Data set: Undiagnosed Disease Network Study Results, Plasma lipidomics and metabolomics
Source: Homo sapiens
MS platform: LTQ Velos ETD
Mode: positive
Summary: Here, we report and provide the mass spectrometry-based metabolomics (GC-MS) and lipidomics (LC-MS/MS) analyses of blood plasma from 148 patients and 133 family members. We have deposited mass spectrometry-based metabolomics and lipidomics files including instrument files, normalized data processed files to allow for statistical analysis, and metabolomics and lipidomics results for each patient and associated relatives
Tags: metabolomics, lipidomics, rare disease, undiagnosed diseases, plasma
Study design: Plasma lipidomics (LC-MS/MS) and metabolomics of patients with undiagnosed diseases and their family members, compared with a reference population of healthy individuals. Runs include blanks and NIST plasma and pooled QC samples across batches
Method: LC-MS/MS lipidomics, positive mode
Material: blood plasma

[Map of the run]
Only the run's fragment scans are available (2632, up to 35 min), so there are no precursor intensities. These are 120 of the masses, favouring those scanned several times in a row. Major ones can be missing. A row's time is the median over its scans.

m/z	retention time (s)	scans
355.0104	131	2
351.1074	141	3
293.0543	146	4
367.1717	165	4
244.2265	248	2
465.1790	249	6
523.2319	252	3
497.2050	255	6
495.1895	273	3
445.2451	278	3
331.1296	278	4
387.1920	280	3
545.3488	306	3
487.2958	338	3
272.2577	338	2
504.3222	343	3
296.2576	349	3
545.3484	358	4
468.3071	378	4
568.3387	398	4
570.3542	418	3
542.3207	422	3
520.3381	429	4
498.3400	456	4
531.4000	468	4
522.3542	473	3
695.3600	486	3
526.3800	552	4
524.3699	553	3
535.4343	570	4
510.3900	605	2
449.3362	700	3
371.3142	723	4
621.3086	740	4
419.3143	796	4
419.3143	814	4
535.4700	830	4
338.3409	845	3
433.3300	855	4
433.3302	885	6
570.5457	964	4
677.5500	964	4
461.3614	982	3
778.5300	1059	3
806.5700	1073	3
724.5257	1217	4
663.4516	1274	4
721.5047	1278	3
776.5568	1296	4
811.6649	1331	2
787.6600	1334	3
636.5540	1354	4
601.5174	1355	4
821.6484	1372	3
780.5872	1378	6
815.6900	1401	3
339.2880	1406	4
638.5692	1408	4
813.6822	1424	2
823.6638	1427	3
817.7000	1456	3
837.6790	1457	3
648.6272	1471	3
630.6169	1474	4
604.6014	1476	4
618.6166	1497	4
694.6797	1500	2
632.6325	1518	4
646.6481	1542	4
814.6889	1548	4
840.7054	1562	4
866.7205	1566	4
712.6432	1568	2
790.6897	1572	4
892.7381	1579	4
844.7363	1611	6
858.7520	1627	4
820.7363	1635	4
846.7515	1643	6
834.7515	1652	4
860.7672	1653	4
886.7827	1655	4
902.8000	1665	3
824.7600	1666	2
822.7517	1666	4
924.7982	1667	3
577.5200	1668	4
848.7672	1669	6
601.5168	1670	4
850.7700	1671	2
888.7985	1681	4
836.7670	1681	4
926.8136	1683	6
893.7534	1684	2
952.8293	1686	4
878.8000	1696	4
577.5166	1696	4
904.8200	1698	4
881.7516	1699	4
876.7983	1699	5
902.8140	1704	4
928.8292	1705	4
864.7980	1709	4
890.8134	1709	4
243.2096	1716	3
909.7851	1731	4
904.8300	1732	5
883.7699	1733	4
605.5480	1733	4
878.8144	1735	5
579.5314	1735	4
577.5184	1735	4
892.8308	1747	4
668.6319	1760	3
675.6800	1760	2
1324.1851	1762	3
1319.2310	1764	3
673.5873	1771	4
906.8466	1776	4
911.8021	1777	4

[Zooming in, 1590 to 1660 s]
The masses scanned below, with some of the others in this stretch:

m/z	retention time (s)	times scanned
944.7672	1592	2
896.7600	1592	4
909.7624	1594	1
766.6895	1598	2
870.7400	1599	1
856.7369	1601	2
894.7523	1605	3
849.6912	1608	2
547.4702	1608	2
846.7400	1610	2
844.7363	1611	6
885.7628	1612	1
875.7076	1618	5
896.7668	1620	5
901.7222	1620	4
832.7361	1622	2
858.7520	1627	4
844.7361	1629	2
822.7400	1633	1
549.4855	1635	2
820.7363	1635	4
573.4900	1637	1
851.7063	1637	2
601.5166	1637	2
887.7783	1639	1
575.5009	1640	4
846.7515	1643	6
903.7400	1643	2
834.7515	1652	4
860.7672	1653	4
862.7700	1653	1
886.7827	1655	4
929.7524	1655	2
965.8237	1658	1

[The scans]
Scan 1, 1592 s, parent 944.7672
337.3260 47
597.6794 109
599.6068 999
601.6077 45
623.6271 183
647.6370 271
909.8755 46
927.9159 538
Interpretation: Ion formula probably C61H102NO6+.

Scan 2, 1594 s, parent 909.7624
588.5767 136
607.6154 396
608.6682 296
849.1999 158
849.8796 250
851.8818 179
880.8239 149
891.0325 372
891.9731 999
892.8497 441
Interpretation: Ion formula probably C57H101N2O6+. Another ion of the same compound would help confirm this.

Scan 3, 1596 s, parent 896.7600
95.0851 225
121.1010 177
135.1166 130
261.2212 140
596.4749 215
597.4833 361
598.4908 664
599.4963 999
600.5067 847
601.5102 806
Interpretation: Ion formula probably C57H100NO6+. The selected precursor is its M+2 isotope peak.

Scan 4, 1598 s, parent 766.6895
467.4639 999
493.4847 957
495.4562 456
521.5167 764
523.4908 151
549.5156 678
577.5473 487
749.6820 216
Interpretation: Ion formula probably C47H92NO6+.

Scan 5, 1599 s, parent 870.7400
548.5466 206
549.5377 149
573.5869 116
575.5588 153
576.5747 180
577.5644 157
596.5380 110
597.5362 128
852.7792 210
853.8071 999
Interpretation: Ion formula probably C55H98NO6+. The selected precursor is its M+2 isotope peak.

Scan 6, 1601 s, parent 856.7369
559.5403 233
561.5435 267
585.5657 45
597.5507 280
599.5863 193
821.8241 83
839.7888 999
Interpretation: Ion formula probably C54H98NO6+. This scan alone may not settle the call. Some main peaks are unassigned, so the spectrum may be mixed.

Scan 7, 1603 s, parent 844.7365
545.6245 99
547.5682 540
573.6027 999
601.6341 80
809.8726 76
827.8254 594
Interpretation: Ion formula probably C53H98NO6+.

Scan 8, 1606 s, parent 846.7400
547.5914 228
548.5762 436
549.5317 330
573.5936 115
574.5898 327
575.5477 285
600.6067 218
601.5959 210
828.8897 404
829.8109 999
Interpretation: Ion formula probably C53H98NO6+. The selected precursor is its M+2 isotope peak.

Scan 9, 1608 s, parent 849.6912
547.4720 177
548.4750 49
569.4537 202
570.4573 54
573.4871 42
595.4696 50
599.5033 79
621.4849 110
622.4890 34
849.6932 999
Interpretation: Ion formula probably C53H94NaO6+.

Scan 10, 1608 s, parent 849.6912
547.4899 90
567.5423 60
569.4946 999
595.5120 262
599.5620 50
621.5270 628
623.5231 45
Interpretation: Ion formula C53H94NaO6+; adduct and structure open. This scan alone may not settle the call.

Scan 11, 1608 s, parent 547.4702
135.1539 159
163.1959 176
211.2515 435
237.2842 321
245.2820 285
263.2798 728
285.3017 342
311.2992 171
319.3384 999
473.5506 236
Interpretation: Ion formula C35H63O4+; adduct and structure open. This scan alone may not settle the call.

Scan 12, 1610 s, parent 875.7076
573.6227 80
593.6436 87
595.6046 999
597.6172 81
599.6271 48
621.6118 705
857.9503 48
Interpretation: Ion formula C55H96NaO6+; adduct and structure open. This scan alone may not settle the call.

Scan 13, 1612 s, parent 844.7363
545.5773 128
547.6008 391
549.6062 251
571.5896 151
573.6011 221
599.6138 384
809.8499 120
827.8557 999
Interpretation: Ion formula C53H98NO6+; adduct and structure open. This scan alone may not settle the call.

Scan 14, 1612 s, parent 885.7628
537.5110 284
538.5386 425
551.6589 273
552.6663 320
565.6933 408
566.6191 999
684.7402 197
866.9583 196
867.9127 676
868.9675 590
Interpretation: Ion formula probably C55H101N2O6+. Another ion of the same compound would help confirm this.

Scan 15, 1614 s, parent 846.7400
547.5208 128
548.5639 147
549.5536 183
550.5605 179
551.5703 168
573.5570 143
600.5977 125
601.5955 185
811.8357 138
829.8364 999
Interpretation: Ion formula probably C53H98NO6+. The selected precursor is its M+2 isotope peak.

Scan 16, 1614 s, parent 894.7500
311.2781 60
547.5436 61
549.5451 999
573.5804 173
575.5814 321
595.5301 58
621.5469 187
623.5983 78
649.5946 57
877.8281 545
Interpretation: Ion formula C57H100NO6+; adduct and structure open. Class: Glycerolipids. This scan alone may not settle the call.

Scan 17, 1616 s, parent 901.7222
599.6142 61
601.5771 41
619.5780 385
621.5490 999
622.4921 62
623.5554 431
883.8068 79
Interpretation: Ion formula C57H98NaO6+; adduct and structure open. This scan alone may not settle the call.

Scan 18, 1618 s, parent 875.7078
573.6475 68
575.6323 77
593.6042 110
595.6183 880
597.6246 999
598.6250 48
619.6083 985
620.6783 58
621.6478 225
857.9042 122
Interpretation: Ion formula C55H96NaO6+; adduct and structure open. This scan alone may not settle the call.

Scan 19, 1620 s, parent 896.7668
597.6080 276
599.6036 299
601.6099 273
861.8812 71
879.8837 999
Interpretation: Ion formula probably C57H102NO6+. Some main peaks are unassigned, so the spectrum may be mixed.

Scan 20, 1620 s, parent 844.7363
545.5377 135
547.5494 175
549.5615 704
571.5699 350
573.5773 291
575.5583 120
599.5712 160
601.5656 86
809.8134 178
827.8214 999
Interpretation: Ion formula C53H98NO6+; adduct and structure open. This scan alone may not settle the call.

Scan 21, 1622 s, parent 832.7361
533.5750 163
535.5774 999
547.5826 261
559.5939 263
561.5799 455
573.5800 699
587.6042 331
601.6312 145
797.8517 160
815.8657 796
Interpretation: Ion formula probably C52H98NO6+.

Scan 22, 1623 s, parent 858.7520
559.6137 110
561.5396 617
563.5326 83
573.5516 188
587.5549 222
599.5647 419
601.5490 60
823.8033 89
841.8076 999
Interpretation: Ion formula probably C54H100NO6+. Some main peaks are unassigned, so the spectrum may be mixed.

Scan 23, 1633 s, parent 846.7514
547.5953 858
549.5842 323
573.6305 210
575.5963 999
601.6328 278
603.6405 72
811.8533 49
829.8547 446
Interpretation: Ion formula probably C53H100NO6+. This scan alone may not settle the call.

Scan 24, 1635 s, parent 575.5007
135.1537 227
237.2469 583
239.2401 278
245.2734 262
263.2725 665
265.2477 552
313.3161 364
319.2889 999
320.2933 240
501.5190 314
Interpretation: Ion formula C37H67O4+; adduct and structure open. This scan alone may not settle the call.

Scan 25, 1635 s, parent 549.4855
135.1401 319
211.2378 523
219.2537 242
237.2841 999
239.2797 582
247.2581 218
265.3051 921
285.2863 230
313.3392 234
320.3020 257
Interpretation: Ion formula C35H65O4+; adduct and structure open. This scan alone may not settle the call.

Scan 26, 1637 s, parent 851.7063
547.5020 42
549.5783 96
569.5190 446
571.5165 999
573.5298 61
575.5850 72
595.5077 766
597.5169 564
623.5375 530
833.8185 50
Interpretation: Ion formula C53H96NaO6+; adduct and structure open. This scan alone may not settle the call.

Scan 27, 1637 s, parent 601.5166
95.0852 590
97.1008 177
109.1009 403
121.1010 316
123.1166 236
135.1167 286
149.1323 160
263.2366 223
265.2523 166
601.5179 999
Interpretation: Fragments: 109.1009 C8H13+, 95.0852 C7H11+. Ion formula probably C39H69O4+.

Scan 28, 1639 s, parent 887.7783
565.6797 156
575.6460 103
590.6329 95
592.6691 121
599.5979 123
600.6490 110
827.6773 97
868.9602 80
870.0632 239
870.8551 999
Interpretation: Ion formula C55H103N2O6+; adduct and structure open. Another ion of the same compound would help confirm this.

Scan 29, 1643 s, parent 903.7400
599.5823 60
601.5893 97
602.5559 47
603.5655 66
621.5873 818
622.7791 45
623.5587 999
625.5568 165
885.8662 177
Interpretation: C57H100NaO6+; most likely C57H100O6 as [M+Na]+. No structure assigned. Class: Glycerolipids. This scan alone may not settle the call.

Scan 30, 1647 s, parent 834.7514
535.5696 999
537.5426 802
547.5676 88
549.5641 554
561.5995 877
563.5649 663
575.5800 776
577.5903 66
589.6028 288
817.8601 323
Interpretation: Ion formula probably C52H100NO6+. This scan alone may not settle the call.

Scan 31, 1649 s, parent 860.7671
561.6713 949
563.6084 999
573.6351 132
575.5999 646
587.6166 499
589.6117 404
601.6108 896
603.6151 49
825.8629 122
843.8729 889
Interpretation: Ion formula probably C54H102NO6+.

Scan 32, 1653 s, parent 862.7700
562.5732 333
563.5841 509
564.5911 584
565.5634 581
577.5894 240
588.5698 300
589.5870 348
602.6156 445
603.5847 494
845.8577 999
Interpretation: Ion formula probably C54H102NO6+. The selected precursor is its M+2 isotope peak.

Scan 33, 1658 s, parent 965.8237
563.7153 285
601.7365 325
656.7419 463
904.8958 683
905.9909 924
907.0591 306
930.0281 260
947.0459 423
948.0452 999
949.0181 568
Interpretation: Ion formula probably C61H109N2O6+. Another ion of the same compound would help confirm this.

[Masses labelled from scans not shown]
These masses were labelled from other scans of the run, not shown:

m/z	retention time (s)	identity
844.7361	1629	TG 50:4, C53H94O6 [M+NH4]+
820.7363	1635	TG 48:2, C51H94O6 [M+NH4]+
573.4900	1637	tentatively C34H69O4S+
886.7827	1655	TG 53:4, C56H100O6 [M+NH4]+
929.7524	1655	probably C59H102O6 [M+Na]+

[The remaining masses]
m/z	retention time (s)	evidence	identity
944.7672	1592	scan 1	tentatively C61H102NO6+
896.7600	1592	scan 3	perhaps an isotope peak of C57H100NO6+
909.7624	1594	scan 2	tentatively C57H101N2O6+
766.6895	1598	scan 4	tentatively C47H92NO6+
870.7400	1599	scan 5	perhaps an isotope peak of C55H98NO6+
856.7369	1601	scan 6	tentatively C54H98NO6+ (the spectrum may be mixed)
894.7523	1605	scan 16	probably C57H100NO6+
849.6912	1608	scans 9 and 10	tentatively C53H94NaO6+
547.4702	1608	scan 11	probably C35H63O4+
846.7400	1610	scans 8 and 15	perhaps an isotope peak of C53H98NO6+
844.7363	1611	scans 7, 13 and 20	tentatively C53H98NO6+
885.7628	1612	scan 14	tentatively C55H101N2O6+
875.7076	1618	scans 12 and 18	probably C55H96NaO6+
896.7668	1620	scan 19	tentatively C57H102NO6+ (the spectrum may be mixed)
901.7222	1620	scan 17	probably C57H98NaO6+
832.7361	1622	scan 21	tentatively C52H98NO6+
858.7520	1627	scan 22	tentatively C54H100NO6+ (the spectrum may be mixed)
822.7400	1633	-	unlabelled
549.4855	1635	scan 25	probably C35H65O4+
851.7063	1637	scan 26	probably C53H96NaO6+
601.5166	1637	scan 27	tentatively C39H69O4+
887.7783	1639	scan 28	probably C55H103N2O6+
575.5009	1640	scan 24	probably C37H67O4+
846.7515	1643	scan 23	tentatively C53H100NO6+
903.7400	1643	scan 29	probably C57H100O6 [M+Na]+
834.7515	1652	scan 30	tentatively C52H100NO6+
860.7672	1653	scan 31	tentatively C54H102NO6+
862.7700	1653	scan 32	perhaps an isotope peak of C54H102NO6+
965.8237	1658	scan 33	tentatively C61H109N2O6+